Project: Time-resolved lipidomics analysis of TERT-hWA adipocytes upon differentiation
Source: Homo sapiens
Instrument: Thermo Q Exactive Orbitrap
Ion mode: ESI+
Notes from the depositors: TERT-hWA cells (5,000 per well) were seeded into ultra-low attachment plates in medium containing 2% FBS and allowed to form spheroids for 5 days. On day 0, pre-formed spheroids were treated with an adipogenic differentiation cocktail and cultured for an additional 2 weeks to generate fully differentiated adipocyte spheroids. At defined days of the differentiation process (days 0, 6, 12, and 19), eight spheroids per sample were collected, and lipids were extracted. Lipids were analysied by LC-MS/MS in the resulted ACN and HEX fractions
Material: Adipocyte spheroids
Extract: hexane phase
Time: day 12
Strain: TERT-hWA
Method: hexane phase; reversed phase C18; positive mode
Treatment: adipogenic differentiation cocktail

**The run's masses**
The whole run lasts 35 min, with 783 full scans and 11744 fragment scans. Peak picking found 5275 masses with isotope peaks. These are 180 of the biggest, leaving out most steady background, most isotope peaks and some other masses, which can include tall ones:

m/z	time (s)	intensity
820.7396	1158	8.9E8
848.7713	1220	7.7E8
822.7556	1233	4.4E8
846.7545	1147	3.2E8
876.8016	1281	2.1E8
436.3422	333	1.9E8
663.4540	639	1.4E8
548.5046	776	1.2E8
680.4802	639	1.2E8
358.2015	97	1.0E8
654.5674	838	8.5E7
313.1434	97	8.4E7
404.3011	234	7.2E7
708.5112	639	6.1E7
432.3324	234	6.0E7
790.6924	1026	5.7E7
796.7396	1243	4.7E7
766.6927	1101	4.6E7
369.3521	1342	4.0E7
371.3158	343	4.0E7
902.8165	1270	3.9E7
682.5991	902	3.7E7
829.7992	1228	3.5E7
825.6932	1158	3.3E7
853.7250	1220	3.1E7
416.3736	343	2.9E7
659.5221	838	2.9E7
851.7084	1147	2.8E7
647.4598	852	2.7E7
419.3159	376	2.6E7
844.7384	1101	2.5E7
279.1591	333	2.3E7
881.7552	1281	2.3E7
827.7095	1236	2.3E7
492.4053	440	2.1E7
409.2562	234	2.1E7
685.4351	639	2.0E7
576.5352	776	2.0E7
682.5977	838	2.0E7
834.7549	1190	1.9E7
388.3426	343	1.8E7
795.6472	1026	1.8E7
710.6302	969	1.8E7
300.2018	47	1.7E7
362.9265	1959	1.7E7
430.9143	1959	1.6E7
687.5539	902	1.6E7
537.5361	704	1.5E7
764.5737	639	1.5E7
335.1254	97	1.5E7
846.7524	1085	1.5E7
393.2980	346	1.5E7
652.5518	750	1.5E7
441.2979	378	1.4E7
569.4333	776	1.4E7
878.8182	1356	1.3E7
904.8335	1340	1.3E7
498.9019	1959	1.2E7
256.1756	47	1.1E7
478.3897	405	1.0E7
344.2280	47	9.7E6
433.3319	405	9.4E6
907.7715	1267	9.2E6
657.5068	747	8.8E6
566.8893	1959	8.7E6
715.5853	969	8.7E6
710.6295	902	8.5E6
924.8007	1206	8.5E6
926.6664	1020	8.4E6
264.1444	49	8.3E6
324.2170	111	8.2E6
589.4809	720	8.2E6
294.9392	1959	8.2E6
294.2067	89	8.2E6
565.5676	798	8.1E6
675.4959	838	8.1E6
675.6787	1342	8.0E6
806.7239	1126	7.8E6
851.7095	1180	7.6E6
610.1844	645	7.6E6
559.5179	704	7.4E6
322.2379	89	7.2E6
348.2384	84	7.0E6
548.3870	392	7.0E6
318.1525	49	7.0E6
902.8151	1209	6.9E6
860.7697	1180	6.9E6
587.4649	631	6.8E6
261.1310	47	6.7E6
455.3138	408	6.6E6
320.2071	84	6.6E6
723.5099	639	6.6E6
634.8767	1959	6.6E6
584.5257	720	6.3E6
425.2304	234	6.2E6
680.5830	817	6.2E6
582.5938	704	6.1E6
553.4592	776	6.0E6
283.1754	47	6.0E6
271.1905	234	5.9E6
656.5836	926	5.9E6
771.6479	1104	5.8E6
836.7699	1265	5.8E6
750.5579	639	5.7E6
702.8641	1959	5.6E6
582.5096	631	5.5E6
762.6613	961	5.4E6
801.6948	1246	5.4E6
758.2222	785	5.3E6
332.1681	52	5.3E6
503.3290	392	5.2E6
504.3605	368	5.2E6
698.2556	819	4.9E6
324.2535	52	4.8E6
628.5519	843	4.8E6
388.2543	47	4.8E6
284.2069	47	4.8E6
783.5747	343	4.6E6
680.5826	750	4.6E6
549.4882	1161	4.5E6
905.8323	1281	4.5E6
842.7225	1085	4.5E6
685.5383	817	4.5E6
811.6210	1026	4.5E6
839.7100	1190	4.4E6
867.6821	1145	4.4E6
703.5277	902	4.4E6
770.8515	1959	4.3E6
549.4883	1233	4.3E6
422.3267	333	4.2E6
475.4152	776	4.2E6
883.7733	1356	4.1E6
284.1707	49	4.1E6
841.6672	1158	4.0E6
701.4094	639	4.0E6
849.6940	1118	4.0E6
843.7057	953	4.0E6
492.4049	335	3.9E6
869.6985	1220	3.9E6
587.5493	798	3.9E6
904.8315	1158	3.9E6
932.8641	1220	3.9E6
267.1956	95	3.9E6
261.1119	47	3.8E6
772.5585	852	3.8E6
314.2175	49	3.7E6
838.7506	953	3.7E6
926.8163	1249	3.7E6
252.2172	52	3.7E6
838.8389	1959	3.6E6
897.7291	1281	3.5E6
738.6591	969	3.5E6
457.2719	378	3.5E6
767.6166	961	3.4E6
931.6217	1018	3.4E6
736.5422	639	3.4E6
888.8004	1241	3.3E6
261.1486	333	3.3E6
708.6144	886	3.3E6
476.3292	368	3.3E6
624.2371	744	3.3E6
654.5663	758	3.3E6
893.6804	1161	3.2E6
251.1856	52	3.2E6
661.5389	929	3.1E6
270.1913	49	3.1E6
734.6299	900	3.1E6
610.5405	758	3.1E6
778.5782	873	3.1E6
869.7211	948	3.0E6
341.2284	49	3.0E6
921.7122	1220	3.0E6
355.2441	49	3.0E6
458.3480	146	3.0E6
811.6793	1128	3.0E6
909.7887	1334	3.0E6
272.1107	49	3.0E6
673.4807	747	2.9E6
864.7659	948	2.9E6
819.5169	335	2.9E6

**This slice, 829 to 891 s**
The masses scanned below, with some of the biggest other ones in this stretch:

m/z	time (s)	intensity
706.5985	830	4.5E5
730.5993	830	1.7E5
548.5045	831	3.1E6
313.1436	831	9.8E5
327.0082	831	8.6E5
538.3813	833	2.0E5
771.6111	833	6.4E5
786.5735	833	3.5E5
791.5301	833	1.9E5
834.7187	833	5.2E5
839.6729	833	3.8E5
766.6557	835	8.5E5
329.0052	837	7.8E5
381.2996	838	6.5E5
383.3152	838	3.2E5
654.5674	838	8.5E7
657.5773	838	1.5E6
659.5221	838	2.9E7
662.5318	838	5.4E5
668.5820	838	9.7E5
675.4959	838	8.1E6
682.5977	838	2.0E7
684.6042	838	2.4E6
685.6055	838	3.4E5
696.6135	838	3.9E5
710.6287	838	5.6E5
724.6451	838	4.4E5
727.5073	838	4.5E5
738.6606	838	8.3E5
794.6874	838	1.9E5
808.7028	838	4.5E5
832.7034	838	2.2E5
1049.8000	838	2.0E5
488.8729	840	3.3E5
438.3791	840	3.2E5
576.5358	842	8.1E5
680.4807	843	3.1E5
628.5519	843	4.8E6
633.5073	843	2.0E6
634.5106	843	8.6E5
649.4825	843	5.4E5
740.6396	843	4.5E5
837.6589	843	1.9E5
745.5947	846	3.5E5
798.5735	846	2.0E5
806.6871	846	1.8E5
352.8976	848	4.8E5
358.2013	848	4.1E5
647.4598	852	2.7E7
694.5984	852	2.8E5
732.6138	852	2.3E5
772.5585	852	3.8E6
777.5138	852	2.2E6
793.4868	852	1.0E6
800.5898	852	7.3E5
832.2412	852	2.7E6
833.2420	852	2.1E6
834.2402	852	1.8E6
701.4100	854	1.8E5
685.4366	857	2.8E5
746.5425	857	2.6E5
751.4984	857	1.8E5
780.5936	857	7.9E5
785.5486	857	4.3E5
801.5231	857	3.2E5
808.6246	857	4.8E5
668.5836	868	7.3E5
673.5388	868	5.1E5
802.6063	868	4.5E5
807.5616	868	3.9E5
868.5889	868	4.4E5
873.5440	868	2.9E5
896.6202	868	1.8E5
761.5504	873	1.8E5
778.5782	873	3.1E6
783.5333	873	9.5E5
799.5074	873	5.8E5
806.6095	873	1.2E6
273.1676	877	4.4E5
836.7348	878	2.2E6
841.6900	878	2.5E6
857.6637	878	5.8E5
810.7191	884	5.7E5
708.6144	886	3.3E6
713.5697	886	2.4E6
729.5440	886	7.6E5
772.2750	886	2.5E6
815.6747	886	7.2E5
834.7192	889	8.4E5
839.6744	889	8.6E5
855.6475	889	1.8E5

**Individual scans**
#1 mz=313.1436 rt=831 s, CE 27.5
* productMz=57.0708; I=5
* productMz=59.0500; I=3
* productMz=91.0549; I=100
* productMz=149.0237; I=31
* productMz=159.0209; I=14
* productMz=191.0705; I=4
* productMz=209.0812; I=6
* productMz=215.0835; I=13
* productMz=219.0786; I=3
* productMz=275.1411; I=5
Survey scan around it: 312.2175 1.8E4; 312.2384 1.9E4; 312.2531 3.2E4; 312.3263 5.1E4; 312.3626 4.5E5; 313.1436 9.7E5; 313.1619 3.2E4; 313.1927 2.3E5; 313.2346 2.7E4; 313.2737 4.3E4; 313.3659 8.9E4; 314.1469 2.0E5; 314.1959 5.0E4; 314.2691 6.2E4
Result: Likely Benzyl butyl phthalate, CCCCOC(=O)c1ccccc1C(=O)OCc1ccccc1 or a close isomer (C19H20O4, [M+H]+). Likely class: Benzene and substituted derivatives.
Fragment ions:
- 209.0812: C11H13O4+
- 191.0705: C11H11O3+
- 149.0237: C8H5O3+
- 91.0549: C7H7+
- 57.0708: C4H9+

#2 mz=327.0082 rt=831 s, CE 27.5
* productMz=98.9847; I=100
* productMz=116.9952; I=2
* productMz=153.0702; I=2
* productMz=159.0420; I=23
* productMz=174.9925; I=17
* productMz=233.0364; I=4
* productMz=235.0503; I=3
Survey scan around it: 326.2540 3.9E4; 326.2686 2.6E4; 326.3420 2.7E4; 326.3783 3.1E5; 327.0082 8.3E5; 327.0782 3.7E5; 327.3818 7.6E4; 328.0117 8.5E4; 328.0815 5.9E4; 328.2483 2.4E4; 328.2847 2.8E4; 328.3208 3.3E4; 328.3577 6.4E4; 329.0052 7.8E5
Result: Tentative composition C9H19Cl3O4P+.

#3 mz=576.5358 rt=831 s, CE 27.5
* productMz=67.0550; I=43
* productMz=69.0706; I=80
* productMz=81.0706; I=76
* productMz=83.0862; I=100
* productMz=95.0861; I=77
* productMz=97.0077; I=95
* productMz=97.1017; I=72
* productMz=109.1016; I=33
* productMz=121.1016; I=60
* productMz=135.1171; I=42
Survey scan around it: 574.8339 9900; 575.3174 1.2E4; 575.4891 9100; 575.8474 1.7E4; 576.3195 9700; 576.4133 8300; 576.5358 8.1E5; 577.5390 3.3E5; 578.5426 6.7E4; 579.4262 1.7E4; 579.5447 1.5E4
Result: Tentative composition C37H70NO3+.
Possible structures for C37H66O3 [M+NH4]+ (probability):
- heptatriaconta-9,28-diene-18,19,20-trione, CCCCCCCCC=CCCCCCCCC(=O)C(=O)C(=O)CCCCCCCC=CCCCCCCCC (0.04)
- Epomusenin A, CCCCCCCCCCCCC=CCCC1OC1CCCCCCCCCCCCCCC1=CC(C)OC1=O (0.03)
- CCC=CCC=CCC=CCCCCCCCCOC(=O)OCCCCCCCCC=CCCCCCCCC (0.03)
- not listed (0.90)
Fragment ions:
- 135.1171: C10H15+
- 121.1016: C9H13+
- 109.1016: C8H13+
- 97.1017: C7H13+
- 95.0861: C7H11+
- 83.0862: C6H11+
- 81.0706: C6H9+
- 69.0706: C5H9+
- 67.0550: C5H7+

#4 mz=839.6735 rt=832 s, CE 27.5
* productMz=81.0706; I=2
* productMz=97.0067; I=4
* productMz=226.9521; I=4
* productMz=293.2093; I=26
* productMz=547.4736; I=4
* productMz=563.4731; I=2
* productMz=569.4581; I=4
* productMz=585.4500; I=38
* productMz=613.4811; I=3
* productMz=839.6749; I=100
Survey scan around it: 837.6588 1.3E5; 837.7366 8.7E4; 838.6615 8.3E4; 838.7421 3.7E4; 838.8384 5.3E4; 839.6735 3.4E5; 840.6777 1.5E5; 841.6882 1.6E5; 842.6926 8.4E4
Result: Tentative composition C51H92NaO7+.
Fragment ions:
- 839.6749: precursor
- 613.4811: C37H66NaO5+
- 585.4500: C35H62NaO5+
- 293.2093: C16H30NaO3+
- 81.0706: C6H9+

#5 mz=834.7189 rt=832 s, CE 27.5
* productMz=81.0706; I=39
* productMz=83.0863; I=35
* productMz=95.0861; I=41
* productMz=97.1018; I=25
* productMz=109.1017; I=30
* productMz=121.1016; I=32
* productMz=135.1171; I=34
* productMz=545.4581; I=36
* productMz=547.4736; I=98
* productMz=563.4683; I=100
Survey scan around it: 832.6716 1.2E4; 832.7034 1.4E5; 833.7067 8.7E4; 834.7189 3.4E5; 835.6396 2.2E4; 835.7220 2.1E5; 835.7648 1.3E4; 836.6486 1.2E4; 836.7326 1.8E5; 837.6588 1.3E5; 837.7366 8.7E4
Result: Tentative composition C51H96NO7+.
Fragment ions:
- 563.4683: C35H63O5+
- 547.4736: C35H63O4+
- 545.4581: C35H61O4+
- 135.1171: C10H15+
- 121.1016: C9H13+
- 109.1017: C8H13+
- 97.1018: C7H13+
- 95.0861: C7H11+
- 83.0863: C6H11+
- 81.0706: C6H9+

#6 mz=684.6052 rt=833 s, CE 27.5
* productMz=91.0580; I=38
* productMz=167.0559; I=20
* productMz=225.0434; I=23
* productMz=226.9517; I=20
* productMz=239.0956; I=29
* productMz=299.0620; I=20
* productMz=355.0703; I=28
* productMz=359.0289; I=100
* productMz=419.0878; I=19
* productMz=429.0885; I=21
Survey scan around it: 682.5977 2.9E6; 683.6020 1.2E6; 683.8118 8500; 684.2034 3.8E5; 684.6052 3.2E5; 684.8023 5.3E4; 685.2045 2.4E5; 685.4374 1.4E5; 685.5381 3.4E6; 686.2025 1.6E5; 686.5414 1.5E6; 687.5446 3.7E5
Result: Reads as siloxane background ion. The spectrum may be mixed.

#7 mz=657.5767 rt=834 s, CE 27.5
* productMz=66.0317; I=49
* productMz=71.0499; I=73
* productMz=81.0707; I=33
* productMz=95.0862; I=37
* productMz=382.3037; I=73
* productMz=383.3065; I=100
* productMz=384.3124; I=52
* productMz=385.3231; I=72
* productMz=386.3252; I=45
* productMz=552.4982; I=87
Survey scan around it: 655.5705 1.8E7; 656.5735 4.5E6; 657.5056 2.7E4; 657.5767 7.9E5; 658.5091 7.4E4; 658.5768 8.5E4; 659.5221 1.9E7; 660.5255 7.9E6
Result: By mass alone: 95.0862 C7H11+, 81.0707 C6H9+, 71.0499 C4H7O+.

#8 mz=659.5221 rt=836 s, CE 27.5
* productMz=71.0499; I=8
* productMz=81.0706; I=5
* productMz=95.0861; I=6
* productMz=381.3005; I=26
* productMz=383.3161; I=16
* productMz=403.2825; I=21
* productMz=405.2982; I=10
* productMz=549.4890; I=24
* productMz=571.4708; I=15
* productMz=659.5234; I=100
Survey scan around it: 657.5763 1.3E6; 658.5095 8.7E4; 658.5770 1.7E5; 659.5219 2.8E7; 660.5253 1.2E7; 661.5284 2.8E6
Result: Tentative composition C39H72NaO6+.
Fragment ions:
- 659.5234: precursor
- 571.4708: C35H64NaO4+
- 405.2982: C23H42NaO4+
- 403.2825: C23H40NaO4+
- 95.0861: C7H11+
- 81.0706: C6H9+
- 71.0499: C4H7O+

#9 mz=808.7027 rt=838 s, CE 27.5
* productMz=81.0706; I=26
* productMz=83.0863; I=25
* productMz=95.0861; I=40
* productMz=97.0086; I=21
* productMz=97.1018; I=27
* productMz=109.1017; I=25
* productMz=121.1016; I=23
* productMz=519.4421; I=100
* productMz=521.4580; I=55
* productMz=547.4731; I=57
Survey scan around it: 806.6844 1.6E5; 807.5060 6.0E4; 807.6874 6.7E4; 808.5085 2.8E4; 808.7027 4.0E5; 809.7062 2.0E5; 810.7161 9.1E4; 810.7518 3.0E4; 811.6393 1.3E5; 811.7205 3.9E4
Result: Tentative composition C49H94NO7+.
Fragment ions:
- 547.4731: C35H63O4+
- 521.4580: C33H61O4+
- 519.4421: C33H59O4+
- 121.1016: C9H13+
- 109.1017: C8H13+
- 97.1018: C7H13+
- 95.0861: C7H11+
- 83.0863: C6H11+
- 81.0706: C6H9+

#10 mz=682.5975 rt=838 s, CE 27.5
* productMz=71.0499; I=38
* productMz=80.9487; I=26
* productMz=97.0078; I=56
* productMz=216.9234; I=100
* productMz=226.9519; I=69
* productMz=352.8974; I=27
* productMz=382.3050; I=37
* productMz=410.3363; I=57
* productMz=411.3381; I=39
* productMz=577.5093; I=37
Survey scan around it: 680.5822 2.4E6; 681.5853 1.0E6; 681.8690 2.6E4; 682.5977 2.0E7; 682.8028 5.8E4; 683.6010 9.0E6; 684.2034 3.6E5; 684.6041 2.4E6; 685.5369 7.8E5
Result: Reads as inorganic or metal-containing ion. A better scan would help confirm this.

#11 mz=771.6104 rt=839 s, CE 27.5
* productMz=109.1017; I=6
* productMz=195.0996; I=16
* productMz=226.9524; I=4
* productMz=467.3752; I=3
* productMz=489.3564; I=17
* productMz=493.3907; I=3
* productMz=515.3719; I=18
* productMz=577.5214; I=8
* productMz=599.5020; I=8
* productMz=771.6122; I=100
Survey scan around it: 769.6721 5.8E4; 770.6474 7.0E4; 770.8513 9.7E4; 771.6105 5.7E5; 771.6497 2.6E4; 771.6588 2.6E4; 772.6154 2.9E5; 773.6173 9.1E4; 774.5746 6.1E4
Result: Tentative composition C46H84NaO7+.
Fragment ions:
- 771.6122: precursor
- 599.5020: C37H68NaO4+
- 515.3719: C30H52NaO5+
- 489.3564: C28H50NaO5+
- 467.3752: C28H51O5+
- 195.0996: C9H16NaO3+
- 109.1017: C8H13+

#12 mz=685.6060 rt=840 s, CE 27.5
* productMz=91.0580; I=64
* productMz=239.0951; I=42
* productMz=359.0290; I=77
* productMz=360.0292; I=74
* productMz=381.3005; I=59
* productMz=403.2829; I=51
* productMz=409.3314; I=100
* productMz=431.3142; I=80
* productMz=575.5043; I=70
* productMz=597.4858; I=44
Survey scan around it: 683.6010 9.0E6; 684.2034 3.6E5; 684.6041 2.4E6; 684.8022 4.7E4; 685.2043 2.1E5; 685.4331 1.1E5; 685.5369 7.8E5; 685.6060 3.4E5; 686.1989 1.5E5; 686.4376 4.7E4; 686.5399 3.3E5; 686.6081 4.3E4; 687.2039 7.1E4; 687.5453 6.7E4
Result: Tentative composition C40H81N2O6+. Another ion of the same compound would help confirm this. The spectrum may be mixed.

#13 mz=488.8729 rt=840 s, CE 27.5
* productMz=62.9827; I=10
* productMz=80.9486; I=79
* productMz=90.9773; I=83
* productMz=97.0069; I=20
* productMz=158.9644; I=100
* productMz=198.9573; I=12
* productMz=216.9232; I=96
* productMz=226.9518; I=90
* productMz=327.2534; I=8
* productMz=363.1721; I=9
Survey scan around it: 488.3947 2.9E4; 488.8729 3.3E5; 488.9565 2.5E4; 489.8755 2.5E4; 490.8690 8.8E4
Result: Reads as inorganic or metal-containing ion.

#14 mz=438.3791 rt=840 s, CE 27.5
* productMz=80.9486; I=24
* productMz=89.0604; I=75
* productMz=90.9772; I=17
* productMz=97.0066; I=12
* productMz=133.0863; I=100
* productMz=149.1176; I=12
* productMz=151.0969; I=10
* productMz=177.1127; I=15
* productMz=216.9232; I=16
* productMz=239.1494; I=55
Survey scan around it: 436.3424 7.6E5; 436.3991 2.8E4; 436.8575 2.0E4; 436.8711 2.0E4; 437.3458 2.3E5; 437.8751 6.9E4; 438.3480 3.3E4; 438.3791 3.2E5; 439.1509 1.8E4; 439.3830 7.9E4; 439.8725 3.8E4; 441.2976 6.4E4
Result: C23H52NO6+; most likely C23H48O6 as [M+NH4]+. No structure assigned. Likely class: Organooxygen compounds.
Fragment ions:
- 239.1494: C10H23O6+
- 151.0969: C6H15O4+
- 149.1176: C7H17O3+

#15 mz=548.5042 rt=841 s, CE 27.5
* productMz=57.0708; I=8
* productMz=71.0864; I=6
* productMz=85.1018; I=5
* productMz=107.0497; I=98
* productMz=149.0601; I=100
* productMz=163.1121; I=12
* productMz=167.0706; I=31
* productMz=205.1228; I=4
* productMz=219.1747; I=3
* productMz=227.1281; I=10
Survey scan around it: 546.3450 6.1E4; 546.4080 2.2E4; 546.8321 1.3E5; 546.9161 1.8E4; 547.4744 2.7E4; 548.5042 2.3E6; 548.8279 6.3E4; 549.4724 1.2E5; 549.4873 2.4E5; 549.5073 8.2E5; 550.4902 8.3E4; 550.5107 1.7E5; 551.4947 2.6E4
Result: Likely Irganox 1076, CCCCCCCCCCCCCCCCCCOC(=O)CCc1cc(C(C)(C)C)c(O)c(C(C)(C)C)c1 or a close isomer (C35H62O3, [M+NH4]+). Likely class: Fatty Acyls.
Fragment ions:
- 205.1228: C13H17O2+
- 167.0706: C9H11O3+
- 163.1121: C11H15O+
- 149.0601: C9H9O2+
- 107.0497: C7H7O+
- 85.1018: C6H13+
- 71.0864: C5H11+
- 57.0708: C4H9+

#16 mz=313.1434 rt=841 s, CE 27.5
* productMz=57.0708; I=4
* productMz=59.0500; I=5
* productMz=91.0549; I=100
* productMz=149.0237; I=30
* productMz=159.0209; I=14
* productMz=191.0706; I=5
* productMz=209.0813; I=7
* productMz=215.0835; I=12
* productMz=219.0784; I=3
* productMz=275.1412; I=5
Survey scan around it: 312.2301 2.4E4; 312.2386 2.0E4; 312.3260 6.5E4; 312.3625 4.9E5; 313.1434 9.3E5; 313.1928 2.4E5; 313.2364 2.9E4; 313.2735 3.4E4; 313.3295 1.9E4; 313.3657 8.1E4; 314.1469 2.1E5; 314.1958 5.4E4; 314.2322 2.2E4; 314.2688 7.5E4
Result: Likely Benzyl butyl phthalate, CCCCOC(=O)c1ccccc1C(=O)OCc1ccccc1 or a close isomer (C19H20O4, [M+H]+). Likely class: Benzene and substituted derivatives.
Fragment ions:
- 209.0813: C11H13O4+
- 191.0706: C11H11O3+
- 149.0237: C8H5O3+
- 91.0549: C7H7+
- 59.0500: C3H7O+

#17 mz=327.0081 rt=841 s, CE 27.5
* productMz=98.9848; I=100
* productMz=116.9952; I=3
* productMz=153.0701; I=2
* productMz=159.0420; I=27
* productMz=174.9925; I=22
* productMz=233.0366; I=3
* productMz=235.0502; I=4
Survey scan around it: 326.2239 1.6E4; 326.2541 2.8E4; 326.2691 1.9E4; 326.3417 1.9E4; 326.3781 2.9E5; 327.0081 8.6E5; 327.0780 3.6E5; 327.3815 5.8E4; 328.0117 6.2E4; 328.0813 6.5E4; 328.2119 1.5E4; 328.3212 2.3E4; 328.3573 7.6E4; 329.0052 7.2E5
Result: Tentative composition C9H19Cl3O4P+.

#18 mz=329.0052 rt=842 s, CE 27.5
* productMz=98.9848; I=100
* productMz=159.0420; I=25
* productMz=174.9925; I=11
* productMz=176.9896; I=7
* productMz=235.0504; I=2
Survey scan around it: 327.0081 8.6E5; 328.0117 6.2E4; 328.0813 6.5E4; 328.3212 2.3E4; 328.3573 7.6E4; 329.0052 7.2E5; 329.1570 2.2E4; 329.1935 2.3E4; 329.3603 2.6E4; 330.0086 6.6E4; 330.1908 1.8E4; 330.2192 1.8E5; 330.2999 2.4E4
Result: Tentative composition C9H19Cl3O4P+. What was isolated is the M+2 isotope of that ion.

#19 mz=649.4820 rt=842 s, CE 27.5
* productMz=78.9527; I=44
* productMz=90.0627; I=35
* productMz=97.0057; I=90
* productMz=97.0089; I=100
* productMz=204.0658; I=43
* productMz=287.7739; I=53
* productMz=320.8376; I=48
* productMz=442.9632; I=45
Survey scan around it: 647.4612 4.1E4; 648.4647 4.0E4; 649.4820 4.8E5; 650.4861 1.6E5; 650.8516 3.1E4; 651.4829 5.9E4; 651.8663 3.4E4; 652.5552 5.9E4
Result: Composition C37H70KO6+; not identified further. Another ion of the same compound would help confirm this. Some main peaks are unassigned, so the spectrum may be mixed.

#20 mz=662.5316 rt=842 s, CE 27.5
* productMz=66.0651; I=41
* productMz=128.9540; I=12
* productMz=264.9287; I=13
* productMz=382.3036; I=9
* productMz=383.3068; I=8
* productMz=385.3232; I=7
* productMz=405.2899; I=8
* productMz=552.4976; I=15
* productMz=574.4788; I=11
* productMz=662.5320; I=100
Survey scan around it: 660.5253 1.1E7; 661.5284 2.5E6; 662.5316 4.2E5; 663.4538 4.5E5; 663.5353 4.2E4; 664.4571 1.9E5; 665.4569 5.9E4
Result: Unassigned.

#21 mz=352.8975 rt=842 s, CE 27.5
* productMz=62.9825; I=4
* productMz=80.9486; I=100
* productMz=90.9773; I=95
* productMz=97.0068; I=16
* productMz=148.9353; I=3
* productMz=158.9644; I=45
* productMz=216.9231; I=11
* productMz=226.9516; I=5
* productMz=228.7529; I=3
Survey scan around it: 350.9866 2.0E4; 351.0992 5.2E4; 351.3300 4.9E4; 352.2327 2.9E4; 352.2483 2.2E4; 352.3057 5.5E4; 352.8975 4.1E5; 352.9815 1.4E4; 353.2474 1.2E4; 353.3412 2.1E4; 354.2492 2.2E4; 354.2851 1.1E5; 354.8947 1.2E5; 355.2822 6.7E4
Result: Reads as inorganic or metal-containing ion.

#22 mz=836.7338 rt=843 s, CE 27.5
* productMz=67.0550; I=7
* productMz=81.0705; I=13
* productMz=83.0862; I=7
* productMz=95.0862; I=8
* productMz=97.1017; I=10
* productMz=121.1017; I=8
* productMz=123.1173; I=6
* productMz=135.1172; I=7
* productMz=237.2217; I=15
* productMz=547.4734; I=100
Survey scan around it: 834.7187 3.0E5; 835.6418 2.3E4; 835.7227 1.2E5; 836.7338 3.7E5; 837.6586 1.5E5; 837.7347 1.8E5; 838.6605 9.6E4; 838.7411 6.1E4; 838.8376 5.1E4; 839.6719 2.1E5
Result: C51H98NO7+; most likely C51H94O7 as [M+NH4]+. No structure assigned. Likely class: Glycerolipids.
Fragment ions:
- 547.4734: C35H63O4+
- 237.2217: C16H29O+
- 135.1172: C10H15+
- 123.1173: C9H15+
- 121.1017: C9H13+
- 97.1017: C7H13+
- 95.0862: C7H11+
- 83.0862: C6H11+
- 81.0705: C6H9+
- 67.0550: C5H7+

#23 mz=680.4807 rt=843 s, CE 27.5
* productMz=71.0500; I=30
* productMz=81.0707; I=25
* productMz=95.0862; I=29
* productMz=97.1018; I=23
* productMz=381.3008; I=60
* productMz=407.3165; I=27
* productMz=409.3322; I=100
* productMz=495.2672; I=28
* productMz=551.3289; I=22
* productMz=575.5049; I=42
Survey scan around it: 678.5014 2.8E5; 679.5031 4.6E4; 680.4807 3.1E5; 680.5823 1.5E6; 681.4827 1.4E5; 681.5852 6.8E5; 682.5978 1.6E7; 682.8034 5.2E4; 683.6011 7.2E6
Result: Composition C42H67NO4P+; not identified further. Another ion of the same compound would help confirm this. The spectrum may be mixed.
Fragment ions:
- 551.3289: C34H48O4P+
- 495.2672: C30H40O4P+
- 97.1018: C7H13+
- 95.0862: C7H11+
- 81.0707: C6H9+
- 71.0500: C4H7O+

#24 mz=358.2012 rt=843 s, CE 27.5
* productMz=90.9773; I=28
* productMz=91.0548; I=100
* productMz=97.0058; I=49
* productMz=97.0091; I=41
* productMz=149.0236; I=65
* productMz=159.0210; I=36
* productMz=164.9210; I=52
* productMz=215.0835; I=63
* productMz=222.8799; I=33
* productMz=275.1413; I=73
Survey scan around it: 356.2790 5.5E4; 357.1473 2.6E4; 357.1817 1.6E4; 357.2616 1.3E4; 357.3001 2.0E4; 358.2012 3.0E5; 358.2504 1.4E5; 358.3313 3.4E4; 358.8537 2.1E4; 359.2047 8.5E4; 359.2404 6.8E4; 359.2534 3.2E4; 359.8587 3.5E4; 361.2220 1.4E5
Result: By mass alone: 91.0548 C7H7+. Possible markers: 91.0548 (benzyl or tropylium).

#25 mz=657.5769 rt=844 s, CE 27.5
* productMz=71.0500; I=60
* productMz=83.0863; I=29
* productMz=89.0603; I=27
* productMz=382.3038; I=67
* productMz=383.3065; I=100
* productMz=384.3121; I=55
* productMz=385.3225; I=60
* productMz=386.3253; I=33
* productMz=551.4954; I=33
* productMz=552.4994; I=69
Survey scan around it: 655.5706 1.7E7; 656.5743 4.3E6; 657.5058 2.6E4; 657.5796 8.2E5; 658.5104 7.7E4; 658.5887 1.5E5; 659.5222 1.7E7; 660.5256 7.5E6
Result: By mass alone: 89.0603 C4H9O2+, 83.0863 C6H11+, 71.0500 C4H7O+. Possible markers: 89.0603 (polyethylene glycol unit).

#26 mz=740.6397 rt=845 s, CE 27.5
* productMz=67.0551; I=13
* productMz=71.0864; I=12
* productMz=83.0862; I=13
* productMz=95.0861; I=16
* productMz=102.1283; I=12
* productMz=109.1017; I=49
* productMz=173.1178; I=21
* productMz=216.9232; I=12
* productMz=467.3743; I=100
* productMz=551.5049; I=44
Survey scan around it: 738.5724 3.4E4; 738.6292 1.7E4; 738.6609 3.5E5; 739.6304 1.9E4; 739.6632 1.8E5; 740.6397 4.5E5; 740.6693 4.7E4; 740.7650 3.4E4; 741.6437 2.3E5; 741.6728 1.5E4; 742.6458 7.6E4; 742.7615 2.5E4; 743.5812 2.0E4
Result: Tentative composition C44H86NO7+.
Fragment ions:
- 551.5049: C35H67O4+
- 467.3743: C28H51O5+
- 173.1178: C9H17O3+
- 109.1017: C8H13+
- 95.0861: C7H11+
- 83.0862: C6H11+
- 71.0864: C5H11+
- 67.0551: C5H7+

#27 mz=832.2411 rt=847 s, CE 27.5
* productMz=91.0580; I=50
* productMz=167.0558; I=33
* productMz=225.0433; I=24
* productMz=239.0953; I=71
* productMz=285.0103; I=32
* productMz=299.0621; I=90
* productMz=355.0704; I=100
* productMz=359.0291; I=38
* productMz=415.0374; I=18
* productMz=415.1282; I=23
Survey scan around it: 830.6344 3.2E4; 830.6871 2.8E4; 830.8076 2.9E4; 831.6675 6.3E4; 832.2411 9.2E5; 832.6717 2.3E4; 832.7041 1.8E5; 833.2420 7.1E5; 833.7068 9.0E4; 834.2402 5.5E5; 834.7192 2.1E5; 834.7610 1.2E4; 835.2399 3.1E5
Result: Reads as siloxane background ion.

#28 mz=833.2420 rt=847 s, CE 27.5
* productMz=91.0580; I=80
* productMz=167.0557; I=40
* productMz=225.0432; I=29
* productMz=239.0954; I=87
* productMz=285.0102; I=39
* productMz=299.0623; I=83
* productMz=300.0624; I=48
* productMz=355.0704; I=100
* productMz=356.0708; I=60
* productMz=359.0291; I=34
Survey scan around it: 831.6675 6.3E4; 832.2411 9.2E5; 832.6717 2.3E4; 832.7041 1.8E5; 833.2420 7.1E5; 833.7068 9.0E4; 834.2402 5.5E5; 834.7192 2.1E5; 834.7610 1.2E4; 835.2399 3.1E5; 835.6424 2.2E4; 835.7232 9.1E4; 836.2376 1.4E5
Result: Reads as siloxane background ion.

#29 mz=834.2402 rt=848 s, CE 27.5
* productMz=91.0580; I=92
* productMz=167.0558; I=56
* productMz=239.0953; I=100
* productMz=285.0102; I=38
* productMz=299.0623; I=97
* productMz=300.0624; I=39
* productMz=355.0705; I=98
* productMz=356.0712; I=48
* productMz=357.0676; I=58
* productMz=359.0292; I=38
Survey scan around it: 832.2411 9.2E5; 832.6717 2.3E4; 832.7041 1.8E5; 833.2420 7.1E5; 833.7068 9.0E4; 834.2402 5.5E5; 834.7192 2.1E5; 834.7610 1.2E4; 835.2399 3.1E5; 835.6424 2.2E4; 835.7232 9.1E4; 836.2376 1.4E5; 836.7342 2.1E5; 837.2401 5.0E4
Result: Not annotated.

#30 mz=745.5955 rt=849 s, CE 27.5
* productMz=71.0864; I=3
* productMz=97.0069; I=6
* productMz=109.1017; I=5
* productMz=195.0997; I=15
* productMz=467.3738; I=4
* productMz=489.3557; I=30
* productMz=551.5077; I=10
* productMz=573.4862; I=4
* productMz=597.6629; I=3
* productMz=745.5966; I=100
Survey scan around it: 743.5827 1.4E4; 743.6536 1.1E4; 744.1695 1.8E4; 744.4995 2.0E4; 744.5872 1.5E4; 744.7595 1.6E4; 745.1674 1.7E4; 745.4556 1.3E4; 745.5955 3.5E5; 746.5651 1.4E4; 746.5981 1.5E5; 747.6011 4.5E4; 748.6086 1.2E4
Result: C44H82NaO7+; most likely C44H82O7 as [M+Na]+. No structure assigned. Likely class: Glycerolipids.
Possible structures for C44H82O7 [M+Na]+ (probability):
- CCCCCCCCCCCCCCCC(=O)OCC(COC(=O)CCCCCCCCCCCCCCC)OC(=O)CC(C)C(C)C(C)C=O (0.17)
- not listed (0.83)
Fragment ions:
- 745.5966: precursor
- 573.4862: C35H66NaO4+
- 551.5077: C35H67O4+
- 489.3557: C28H50NaO5+
- 195.0997: C9H16NaO3+
- 109.1017: C8H13+
- 71.0864: C5H11+

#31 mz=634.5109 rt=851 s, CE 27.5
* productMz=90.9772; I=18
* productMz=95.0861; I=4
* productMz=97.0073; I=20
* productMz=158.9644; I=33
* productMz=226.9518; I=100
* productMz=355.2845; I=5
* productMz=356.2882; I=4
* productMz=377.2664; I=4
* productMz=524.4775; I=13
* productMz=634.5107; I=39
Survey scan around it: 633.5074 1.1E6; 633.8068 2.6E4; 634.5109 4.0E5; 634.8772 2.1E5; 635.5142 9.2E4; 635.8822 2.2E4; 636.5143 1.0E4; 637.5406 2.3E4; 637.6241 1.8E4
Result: Composition C37H70NaO6+; not identified further. What was isolated is the M+1 isotope of that ion.

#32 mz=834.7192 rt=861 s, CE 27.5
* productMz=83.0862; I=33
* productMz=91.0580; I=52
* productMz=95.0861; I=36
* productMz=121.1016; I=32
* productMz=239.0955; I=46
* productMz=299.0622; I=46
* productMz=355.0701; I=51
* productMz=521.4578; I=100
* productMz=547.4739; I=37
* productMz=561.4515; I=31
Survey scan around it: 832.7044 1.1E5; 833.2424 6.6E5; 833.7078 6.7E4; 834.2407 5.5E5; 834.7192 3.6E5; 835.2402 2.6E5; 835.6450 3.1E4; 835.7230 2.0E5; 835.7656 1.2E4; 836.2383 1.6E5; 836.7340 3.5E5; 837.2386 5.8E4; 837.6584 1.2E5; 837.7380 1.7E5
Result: Composition C51H96NO7+; not identified further. Likely class: Glycerolipids.
Fragment ions:
- 561.4515: C35H61O5+
- 547.4739: C35H63O4+
- 521.4578: C33H61O4+
- 239.0955: C15H13NO2+•
- 121.1016: C9H13+
- 95.0861: C7H11+
- 83.0862: C6H11+

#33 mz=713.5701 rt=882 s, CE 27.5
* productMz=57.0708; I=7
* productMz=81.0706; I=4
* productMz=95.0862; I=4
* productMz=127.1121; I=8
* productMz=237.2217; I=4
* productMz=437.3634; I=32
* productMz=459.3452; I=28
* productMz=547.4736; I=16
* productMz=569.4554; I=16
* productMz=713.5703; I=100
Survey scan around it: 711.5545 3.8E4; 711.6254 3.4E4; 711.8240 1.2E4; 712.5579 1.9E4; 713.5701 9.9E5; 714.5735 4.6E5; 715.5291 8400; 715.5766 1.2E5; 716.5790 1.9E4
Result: Tentative composition C43H78NaO6+.
Fragment ions:
- 713.5703: precursor
- 569.4554: C35H62NaO4+
- 459.3452: C27H48NaO4+
- 237.2217: C16H29O+
- 127.1121: C8H15O+
- 95.0862: C7H11+
- 81.0706: C6H9+
- 57.0708: C4H9+

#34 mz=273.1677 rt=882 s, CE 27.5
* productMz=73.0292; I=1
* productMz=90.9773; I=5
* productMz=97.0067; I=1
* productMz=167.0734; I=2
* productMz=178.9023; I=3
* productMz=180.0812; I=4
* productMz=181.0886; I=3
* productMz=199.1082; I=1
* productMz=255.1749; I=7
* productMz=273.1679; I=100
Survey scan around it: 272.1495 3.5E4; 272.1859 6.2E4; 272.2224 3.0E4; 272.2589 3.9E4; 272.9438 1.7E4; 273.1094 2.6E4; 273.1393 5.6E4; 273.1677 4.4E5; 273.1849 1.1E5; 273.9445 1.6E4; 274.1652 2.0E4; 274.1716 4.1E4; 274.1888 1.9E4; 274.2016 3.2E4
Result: Composition C12H26NaO5+; not identified further. Another ion of the same compound would help confirm this.

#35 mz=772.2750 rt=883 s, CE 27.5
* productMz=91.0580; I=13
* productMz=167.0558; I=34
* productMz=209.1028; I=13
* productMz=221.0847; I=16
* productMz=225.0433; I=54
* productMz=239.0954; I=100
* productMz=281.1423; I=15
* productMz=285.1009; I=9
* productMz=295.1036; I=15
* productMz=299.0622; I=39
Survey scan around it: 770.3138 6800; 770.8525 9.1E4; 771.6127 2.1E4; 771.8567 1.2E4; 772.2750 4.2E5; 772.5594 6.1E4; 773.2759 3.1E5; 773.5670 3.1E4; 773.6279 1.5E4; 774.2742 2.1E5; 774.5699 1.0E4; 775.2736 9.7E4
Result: Reads as siloxane background ion.

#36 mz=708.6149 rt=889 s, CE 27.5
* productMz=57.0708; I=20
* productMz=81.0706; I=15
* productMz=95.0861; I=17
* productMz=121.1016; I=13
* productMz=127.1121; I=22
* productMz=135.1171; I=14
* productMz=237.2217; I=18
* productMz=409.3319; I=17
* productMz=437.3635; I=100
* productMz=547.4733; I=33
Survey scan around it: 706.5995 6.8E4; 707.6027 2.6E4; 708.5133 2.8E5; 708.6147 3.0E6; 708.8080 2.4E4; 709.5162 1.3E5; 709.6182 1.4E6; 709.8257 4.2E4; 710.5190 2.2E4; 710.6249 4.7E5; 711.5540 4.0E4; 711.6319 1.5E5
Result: Comes out with scan 33, and together they fit one molecule, C43H78O6, as [M+Na]+ there and [M+NH4]+ here. Level 3: TG 40:2 | C43H78O6 | [M+NH4]+.
Fragment ions:
- 547.4733: C35H63O4+
- 437.3635: C27H49O4+
- 409.3319: C25H45O4+
- 237.2217: C16H29O+
- 135.1171: C10H15+
- 127.1121: C8H15O+
- 121.1016: C9H13+
- 95.0861: C7H11+
- 81.0706: C6H9+
- 57.0708: C4H9+

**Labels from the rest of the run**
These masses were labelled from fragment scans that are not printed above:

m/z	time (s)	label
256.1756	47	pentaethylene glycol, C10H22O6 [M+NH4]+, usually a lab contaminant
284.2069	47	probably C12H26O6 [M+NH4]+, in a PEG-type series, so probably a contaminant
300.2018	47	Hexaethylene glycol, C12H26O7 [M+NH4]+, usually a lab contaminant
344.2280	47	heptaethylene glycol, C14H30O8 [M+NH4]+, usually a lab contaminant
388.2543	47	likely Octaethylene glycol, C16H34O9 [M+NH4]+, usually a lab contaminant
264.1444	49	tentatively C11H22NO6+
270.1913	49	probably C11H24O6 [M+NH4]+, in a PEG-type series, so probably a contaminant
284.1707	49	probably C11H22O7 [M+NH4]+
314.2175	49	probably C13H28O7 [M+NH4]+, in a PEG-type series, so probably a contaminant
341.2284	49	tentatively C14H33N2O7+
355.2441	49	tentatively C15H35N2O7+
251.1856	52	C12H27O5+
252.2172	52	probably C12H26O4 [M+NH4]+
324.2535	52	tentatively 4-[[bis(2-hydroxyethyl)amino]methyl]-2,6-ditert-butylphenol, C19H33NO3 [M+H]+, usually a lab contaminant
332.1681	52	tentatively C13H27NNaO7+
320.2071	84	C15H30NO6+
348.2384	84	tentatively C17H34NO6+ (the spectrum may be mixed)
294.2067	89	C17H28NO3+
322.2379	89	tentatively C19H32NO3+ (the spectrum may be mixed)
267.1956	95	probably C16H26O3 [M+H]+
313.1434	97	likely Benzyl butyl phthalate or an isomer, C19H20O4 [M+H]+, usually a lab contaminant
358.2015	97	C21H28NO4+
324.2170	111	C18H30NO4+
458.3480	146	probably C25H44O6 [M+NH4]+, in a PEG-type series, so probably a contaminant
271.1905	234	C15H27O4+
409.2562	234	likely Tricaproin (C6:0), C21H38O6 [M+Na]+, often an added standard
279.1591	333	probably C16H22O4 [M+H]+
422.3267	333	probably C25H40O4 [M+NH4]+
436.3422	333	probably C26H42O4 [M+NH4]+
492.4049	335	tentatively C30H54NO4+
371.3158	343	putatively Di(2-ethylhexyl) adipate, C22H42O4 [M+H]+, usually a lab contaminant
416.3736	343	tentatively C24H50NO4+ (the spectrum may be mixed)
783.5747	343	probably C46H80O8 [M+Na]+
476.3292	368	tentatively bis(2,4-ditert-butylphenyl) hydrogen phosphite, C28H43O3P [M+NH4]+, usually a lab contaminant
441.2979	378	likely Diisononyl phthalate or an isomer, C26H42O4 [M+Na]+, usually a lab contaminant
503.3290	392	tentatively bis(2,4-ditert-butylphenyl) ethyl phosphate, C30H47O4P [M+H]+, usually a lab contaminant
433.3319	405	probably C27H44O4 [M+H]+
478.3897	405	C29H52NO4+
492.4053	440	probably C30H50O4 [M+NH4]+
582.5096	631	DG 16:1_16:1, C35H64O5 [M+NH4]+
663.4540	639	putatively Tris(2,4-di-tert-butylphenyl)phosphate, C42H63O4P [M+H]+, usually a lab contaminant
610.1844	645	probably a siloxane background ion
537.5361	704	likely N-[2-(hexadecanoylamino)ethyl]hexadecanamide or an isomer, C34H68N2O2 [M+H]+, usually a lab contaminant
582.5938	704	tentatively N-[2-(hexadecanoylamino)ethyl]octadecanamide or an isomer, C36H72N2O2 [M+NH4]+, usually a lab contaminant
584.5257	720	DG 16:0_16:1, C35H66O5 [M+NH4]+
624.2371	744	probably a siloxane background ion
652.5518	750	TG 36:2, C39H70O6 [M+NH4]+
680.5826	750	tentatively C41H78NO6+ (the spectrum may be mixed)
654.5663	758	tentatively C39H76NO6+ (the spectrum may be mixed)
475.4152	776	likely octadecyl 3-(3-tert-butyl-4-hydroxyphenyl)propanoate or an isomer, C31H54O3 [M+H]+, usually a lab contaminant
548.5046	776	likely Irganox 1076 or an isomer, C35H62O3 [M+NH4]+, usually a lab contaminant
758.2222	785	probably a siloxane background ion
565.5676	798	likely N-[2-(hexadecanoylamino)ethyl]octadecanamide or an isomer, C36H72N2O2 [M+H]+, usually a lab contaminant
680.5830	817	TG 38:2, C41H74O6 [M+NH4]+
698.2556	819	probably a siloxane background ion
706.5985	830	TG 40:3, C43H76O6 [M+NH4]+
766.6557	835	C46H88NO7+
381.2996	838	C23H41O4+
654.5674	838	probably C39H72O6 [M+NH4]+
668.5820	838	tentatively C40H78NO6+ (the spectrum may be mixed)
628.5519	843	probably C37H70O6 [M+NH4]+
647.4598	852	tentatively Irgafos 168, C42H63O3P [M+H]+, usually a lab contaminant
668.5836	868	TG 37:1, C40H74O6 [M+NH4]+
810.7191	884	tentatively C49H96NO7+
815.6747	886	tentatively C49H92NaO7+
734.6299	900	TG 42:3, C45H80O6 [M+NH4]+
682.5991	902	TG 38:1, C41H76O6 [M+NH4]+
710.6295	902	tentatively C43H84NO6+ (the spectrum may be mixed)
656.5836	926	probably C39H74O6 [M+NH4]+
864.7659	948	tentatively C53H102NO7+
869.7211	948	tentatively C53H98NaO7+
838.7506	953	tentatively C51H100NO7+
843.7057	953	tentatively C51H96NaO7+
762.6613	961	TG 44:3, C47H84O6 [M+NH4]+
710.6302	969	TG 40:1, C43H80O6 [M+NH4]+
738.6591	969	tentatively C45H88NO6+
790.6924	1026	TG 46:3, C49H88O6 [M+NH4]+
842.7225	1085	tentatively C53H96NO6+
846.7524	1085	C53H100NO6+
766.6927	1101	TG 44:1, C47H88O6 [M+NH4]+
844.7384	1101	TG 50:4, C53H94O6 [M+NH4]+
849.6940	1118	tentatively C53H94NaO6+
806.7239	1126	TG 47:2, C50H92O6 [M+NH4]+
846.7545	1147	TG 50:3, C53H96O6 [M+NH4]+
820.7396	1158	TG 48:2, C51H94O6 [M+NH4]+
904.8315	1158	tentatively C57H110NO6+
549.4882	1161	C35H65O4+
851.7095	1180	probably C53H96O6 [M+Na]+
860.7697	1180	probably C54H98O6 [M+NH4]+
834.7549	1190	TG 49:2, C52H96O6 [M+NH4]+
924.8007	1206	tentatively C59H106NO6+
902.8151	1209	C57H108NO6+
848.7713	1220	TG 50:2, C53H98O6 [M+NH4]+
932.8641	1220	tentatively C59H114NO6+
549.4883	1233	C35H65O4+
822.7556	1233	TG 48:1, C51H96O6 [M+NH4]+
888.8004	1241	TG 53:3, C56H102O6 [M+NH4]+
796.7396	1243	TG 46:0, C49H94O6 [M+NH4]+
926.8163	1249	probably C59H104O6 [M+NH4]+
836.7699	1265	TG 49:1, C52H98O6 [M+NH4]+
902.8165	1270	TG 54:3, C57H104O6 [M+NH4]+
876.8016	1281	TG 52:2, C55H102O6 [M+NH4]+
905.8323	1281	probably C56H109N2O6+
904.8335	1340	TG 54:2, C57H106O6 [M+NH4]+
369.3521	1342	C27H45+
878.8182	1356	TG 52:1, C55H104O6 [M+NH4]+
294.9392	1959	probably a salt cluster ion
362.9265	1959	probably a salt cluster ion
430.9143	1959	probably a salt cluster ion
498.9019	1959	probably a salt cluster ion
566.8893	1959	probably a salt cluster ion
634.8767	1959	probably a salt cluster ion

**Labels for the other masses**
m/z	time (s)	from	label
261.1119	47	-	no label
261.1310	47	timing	probably [M+Na]+ of the molecule that gives 256.1756 (pentaethylene glycol), usually a lab contaminant
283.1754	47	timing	probably [M+H]+ of the molecule that gives 300.2018 (Hexaethylene glycol), usually a lab contaminant
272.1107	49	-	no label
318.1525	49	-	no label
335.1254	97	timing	probably [M+Na]+ of the molecule that gives 313.1434 (likely Benzyl butyl phthalate or an isomer), usually a lab contaminant
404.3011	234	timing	probably [M+NH4]+ of the molecule that gives 409.2562 (likely Tricaproin (C6:0)), often an added standard
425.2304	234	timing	probably [M+K]+ of the molecule that gives 409.2562 (likely Tricaproin (C6:0)), often an added standard
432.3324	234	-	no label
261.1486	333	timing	probably [M+H-H2O]+ of the molecule that gives 279.1591 (C16H22O4)
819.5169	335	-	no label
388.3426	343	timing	probably [M+NH4]+ of the molecule that gives 371.3158 (putatively Di(2-ethylhexyl) adipate), usually a lab contaminant
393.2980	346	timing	probably [M+Na]+ of the molecule that gives 371.3158 (putatively Di(2-ethylhexyl) adipate), usually a lab contaminant
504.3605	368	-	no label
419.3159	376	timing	probably [M+H]+ of the molecule that gives 441.2979 (likely Diisononyl phthalate or an isomer), usually a lab contaminant
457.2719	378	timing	probably [M+K]+ of the molecule that gives 441.2979 (likely Diisononyl phthalate or an isomer), usually a lab contaminant
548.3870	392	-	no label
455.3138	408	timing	probably [M+Na]+ of the molecule that gives 433.3319 (C27H44O4)
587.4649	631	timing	probably [M+Na]+ of the molecule that gives 582.5096 (DG 16:1_16:1)
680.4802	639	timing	probably [M+NH4]+ of the molecule that gives 663.4540 (putatively Tris(2,4-di-tert-butylphenyl)phosphate), usually a lab contaminant
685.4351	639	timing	probably [M+Na]+ of the molecule that gives 663.4540 (putatively Tris(2,4-di-tert-butylphenyl)phosphate), usually a lab contaminant
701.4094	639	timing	probably [M+K]+ of the molecule that gives 663.4540 (putatively Tris(2,4-di-tert-butylphenyl)phosphate), usually a lab contaminant
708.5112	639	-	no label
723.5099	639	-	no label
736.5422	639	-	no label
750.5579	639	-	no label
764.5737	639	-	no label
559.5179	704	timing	probably [M+Na]+ of the molecule that gives 537.5361 (likely N-[2-(hexadecanoylamino)ethyl]hexadecanamide or an isomer), usually a lab contaminant
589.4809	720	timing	probably [M+Na]+ of the molecule that gives 584.5257 (DG 16:0_16:1)
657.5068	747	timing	probably [M+Na]+ of the molecule that gives 652.5518 (TG 36:2)
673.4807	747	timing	probably [M+K]+ of the molecule that gives 652.5518 (TG 36:2)
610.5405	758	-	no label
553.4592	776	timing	probably [M+Na]+ of the molecule that gives 548.5046 (likely Irganox 1076 or an isomer), usually a lab contaminant
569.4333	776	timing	probably [M+K]+ of the molecule that gives 548.5046 (likely Irganox 1076 or an isomer), usually a lab contaminant
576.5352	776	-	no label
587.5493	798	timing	probably [M+Na]+ of the molecule that gives 565.5676 (likely N-[2-(hexadecanoylamino)ethyl]octadecanamide or an isomer), usually a lab contaminant
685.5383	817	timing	probably [M+Na]+ of the molecule that gives 680.5830 (TG 38:2)
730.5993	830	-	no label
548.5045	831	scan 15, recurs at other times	likely Irganox 1076 or an isomer, C35H62O3 [M+NH4]+, usually a lab contaminant (perhaps background, or a peak's tail)
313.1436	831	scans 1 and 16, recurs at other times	likely Benzyl butyl phthalate or an isomer, C19H20O4 [M+H]+, usually a lab contaminant (perhaps background, or a peak's tail)
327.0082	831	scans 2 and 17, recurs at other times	tentatively C9H19Cl3O4P+ (perhaps background, or a peak's tail)
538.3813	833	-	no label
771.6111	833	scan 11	tentatively C46H84NaO7+
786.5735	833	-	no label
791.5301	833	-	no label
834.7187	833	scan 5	tentatively C51H96NO7+
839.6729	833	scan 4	tentatively C51H92NaO7+
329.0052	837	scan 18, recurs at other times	perhaps an isotope peak of C9H19Cl3O4P+ (perhaps background, or a peak's tail)
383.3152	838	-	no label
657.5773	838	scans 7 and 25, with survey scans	probably an isotope peak of 654.5674
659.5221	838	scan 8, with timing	probably [M+Na]+ of the molecule that gives 654.5674 (C39H72O6)
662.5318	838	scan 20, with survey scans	probably an isotope peak of 659.5221
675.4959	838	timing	probably [M+K]+ of the molecule that gives 654.5674 (C39H72O6)
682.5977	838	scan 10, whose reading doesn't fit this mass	no label
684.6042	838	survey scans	probably an isotope peak of 682.5977
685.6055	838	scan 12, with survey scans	probably an isotope peak of 682.5977, and not the ion that its scan alone suggests
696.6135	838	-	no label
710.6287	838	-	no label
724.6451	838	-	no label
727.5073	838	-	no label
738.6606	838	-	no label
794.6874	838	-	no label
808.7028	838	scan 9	tentatively C49H94NO7+
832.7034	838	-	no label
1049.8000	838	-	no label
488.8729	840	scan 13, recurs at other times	probably an inorganic or metal-containing ion (perhaps background, or a peak's tail)
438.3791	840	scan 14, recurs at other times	probably C23H48O6 [M+NH4]+ (perhaps background, or a peak's tail)
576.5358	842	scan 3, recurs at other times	tentatively C37H70NO3+ (perhaps background, or a peak's tail)
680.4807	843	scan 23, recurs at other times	probably C42H67NO4P+ (the spectrum may be mixed) (perhaps background, or a peak's tail)
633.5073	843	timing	probably [M+Na]+ of the molecule that gives 628.5519 (C37H70O6)
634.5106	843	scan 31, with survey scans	probably an isotope peak of 633.5073
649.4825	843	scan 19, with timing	probably [M+K]+ of the molecule that gives 628.5519 (C37H70O6)
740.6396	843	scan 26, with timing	probably [M+NH4]+ of the molecule that gives 745.5947 (C44H82O7)
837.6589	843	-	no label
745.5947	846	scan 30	probably C44H82O7 [M+Na]+
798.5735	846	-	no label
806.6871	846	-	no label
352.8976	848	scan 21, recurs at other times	probably an inorganic or metal-containing ion (perhaps background, or a peak's tail)
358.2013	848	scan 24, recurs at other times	no label (perhaps background, or a peak's tail)
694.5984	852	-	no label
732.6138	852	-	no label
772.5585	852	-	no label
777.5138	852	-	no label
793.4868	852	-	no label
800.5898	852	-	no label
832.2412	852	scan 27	probably a siloxane background ion
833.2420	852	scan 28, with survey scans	probably an isotope peak of 832.2412
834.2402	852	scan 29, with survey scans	probably an isotope peak of 832.2412
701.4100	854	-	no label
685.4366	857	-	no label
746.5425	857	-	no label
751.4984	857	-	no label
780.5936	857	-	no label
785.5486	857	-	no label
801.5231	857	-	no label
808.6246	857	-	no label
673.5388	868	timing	probably [M+Na]+ of the molecule that gives 668.5836 (TG 37:1)
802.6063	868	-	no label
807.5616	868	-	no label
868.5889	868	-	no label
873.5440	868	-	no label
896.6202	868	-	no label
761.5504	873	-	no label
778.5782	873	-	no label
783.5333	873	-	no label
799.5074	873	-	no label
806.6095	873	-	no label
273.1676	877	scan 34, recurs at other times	probably C12H26NaO5+ (perhaps background, or a peak's tail)
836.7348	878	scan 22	probably C51H94O7 [M+NH4]+
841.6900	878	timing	probably [M+Na]+ of the molecule that gives 836.7348 (C51H94O7)
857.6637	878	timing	probably [M+K]+ of the molecule that gives 836.7348 (C51H94O7)
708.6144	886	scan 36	TG 40:2, C43H78O6 [M+NH4]+
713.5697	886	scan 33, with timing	probably [M+Na]+ of the molecule that gives 708.6144 (TG 40:2)
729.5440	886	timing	probably [M+K]+ of the molecule that gives 708.6144 (TG 40:2)
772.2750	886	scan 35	probably a siloxane background ion
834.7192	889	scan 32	C51H96NO7+, which with 839.6744 and 855.6475 fits [M+NH4]+ of C51H92O7
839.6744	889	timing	probably [M+Na]+ of the molecule that gives 834.7192 (C51H92O7)
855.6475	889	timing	probably [M+K]+ of the molecule that gives 834.7192 (C51H92O7)
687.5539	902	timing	probably [M+Na]+ of the molecule that gives 682.5991 (TG 38:1)
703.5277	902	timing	probably [M+K]+ of the molecule that gives 682.5991 (TG 38:1)
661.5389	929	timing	probably [M+Na]+ of the molecule that gives 656.5836 (C39H74O6)
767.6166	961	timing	probably [M+Na]+ of the molecule that gives 762.6613 (TG 44:3)
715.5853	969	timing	probably [M+Na]+ of the molecule that gives 710.6302 (TG 40:1)
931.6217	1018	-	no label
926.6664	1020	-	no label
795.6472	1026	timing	probably [M+Na]+ of the molecule that gives 790.6924 (TG 46:3)
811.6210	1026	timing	probably [M+K]+ of the molecule that gives 790.6924 (TG 46:3)
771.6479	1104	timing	probably [M+Na]+ of the molecule that gives 766.6927 (TG 44:1)
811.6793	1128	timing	probably [M+Na]+ of the molecule that gives 806.7239 (TG 47:2)
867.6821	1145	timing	probably [M+K]+ of the molecule that gives 846.7545 (TG 50:3)
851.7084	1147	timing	probably [M+Na]+ of the molecule that gives 846.7545 (TG 50:3)
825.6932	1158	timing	probably [M+Na]+ of the molecule that gives 820.7396 (TG 48:2)
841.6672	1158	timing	probably [M+K]+ of the molecule that gives 820.7396 (TG 48:2)
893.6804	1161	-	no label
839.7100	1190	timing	probably [M+Na]+ of the molecule that gives 834.7549 (TG 49:2)
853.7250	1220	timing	probably [M+Na]+ of the molecule that gives 848.7713 (TG 50:2)
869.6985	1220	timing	probably [M+K]+ of the molecule that gives 848.7713 (TG 50:2)
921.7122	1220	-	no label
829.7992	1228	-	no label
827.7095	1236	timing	probably [M+Na]+ of the molecule that gives 822.7556 (TG 48:1)
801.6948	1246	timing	probably [M+Na]+ of the molecule that gives 796.7396 (TG 46:0)
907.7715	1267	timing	probably [M+Na]+ of the molecule that gives 902.8165 (TG 54:3)
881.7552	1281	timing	probably [M+Na]+ of the molecule that gives 876.8016 (TG 52:2)
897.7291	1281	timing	probably [M+K]+ of the molecule that gives 876.8016 (TG 52:2)
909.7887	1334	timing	probably [M+Na]+ of the molecule that gives 904.8335 (TG 54:2)
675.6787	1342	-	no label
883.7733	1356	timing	probably [M+Na]+ of the molecule that gives 878.8182 (TG 52:1)
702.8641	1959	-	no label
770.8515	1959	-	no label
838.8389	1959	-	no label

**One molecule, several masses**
- At 47 s, 2 masses probably come from one molecule, Hexaethylene glycol (C12H26O7), usually a lab contaminant: 300.2018 [M+NH4]+ and 283.1754 [M+H]+.
- At 47 s, 2 masses probably come from one molecule, pentaethylene glycol (C10H22O6), usually a lab contaminant: 256.1756 [M+NH4]+ and 261.1310 [M+Na]+.
- At 97 s, 2 masses probably come from one molecule, likely Benzyl butyl phthalate or an isomer (C19H20O4), usually a lab contaminant: 313.1434 [M+H]+ and 335.1254 [M+Na]+.
- At 234 s, 3 masses probably come from one molecule, likely Tricaproin (C6:0) (C21H38O6), often an added standard: 409.2562 [M+Na]+, 404.3011 [M+NH4]+ and 425.2304 [M+K]+.
- At 333 s, 2 masses probably come from one molecule, C16H22O4: 279.1591 [M+H]+ and 261.1486 [M+H-H2O]+.
- At 343 s, 3 masses probably come from one molecule, putatively Di(2-ethylhexyl) adipate (C22H42O4), usually a lab contaminant: 371.3158 [M+H]+, 393.2980 [M+Na]+ and 388.3426 [M+NH4]+.
- At 378 s, 3 masses probably come from one molecule, likely Diisononyl phthalate or an isomer (C26H42O4), usually a lab contaminant: 441.2979 [M+Na]+, 419.3159 [M+H]+ and 457.2719 [M+K]+.
- At 405 s, 2 masses probably come from one molecule, C27H44O4: 433.3319 [M+H]+ and 455.3138 [M+Na]+.
- At 631 s, 2 masses probably come from one molecule, DG 16:1_16:1 (C35H64O5): 582.5096 [M+NH4]+ and 587.4649 [M+Na]+.
- At 639 s, 4 masses probably come from one molecule, putatively Tris(2,4-di-tert-butylphenyl)phosphate (C42H63O4P), usually a lab contaminant: 663.4540 [M+H]+, 685.4351 [M+Na]+, 680.4802 [M+NH4]+ and 701.4094 [M+K]+.
- At 704 s, 2 masses probably come from one molecule, likely N-[2-(hexadecanoylamino)ethyl]hexadecanamide or an isomer (C34H68N2O2), usually a lab contaminant: 537.5361 [M+H]+ and 559.5179 [M+Na]+.
- At 720 s, 2 masses probably come from one molecule, DG 16:0_16:1 (C35H66O5): 584.5257 [M+NH4]+ and 589.4809 [M+Na]+.
- At 750 s, 3 masses probably come from one molecule, TG 36:2 (C39H70O6): 652.5518 [M+NH4]+, 657.5068 [M+Na]+ and 673.4807 [M+K]+.
- At 776 s, 3 masses probably come from one molecule, likely Irganox 1076 or an isomer (C35H62O3), usually a lab contaminant: 548.5046 [M+NH4]+, 553.4592 [M+Na]+ and 569.4333 [M+K]+.
- At 798 s, 2 masses probably come from one molecule, likely N-[2-(hexadecanoylamino)ethyl]octadecanamide or an isomer (C36H72N2O2), usually a lab contaminant: 565.5676 [M+H]+ and 587.5493 [M+Na]+.
- At 817 s, 2 masses probably come from one molecule, TG 38:2 (C41H74O6): 680.5830 [M+NH4]+ and 685.5383 [M+Na]+.
- At 838 s, 3 masses probably come from one molecule, C39H72O6: 654.5674 [M+NH4]+, 659.5221 [M+Na]+ and 675.4959 [M+K]+.
- At 843 s, 3 masses probably come from one molecule, C37H70O6: 628.5519 [M+NH4]+, 633.5073 [M+Na]+ and 649.4825 [M+K]+.
- At 846 s, 2 masses probably come from one molecule, C44H82O7: 745.5947 [M+Na]+ and 740.6396 [M+NH4]+.
- At 868 s, 2 masses probably come from one molecule, TG 37:1 (C40H74O6): 668.5836 [M+NH4]+ and 673.5388 [M+Na]+.
- At 878 s, 3 masses probably come from one molecule, C51H94O7: 836.7348 [M+NH4]+, 841.6900 [M+Na]+ and 857.6637 [M+K]+.
- At 886 s, 3 masses probably come from one molecule, TG 40:2 (C43H78O6): 708.6144 [M+NH4]+, 713.5697 [M+Na]+ and 729.5440 [M+K]+.
- At 889 s, 3 masses probably come from one molecule, C51H92O7: 834.7192 [M+NH4]+, 839.6744 [M+Na]+ and 855.6475 [M+K]+.
- At 902 s, 3 masses probably come from one molecule, TG 38:1 (C41H76O6): 682.5991 [M+NH4]+, 687.5539 [M+Na]+ and 703.5277 [M+K]+.
- At 926 s, 2 masses probably come from one molecule, C39H74O6: 656.5836 [M+NH4]+ and 661.5389 [M+Na]+.
- At 961 s, 2 masses probably come from one molecule, TG 44:3 (C47H84O6): 762.6613 [M+NH4]+ and 767.6166 [M+Na]+.
- At 969 s, 2 masses probably come from one molecule, TG 40:1 (C43H80O6): 710.6302 [M+NH4]+ and 715.5853 [M+Na]+.
- At 1026 s, 3 masses probably come from one molecule, TG 46:3 (C49H88O6): 790.6924 [M+NH4]+, 795.6472 [M+Na]+ and 811.6210 [M+K]+.
- At 1101 s, 2 masses probably come from one molecule, TG 44:1 (C47H88O6): 766.6927 [M+NH4]+ and 771.6479 [M+Na]+.
- At 1126 s, 2 masses probably come from one molecule, TG 47:2 (C50H92O6): 806.7239 [M+NH4]+ and 811.6793 [M+Na]+.
- At 1147 s, 3 masses probably come from one molecule, TG 50:3 (C53H96O6): 846.7545 [M+NH4]+, 851.7084 [M+Na]+ and 867.6821 [M+K]+.
- At 1158 s, 3 masses probably come from one molecule, TG 48:2 (C51H94O6): 820.7396 [M+NH4]+, 825.6932 [M+Na]+ and 841.6672 [M+K]+.
- At 1190 s, 2 masses probably come from one molecule, TG 49:2 (C52H96O6): 834.7549 [M+NH4]+ and 839.7100 [M+Na]+.
- At 1220 s, 3 masses probably come from one molecule, TG 50:2 (C53H98O6): 848.7713 [M+NH4]+, 853.7250 [M+Na]+ and 869.6985 [M+K]+.
- At 1233 s, 2 masses probably come from one molecule, TG 48:1 (C51H96O6): 822.7556 [M+NH4]+ and 827.7095 [M+Na]+.
- At 1243 s, 2 masses probably come from one molecule, TG 46:0 (C49H94O6): 796.7396 [M+NH4]+ and 801.6948 [M+Na]+.
- At 1270 s, 2 masses probably come from one molecule, TG 54:3 (C57H104O6): 902.8165 [M+NH4]+ and 907.7715 [M+Na]+.
- At 1281 s, 3 masses probably come from one molecule, TG 52:2 (C55H102O6): 876.8016 [M+NH4]+, 881.7552 [M+Na]+ and 897.7291 [M+K]+.
- At 1340 s, 2 masses probably come from one molecule, TG 54:2 (C57H106O6): 904.8335 [M+NH4]+ and 909.7887 [M+Na]+.
- At 1356 s, 2 masses probably come from one molecule, TG 52:1 (C55H104O6): 878.8182 [M+NH4]+ and 883.7733 [M+Na]+.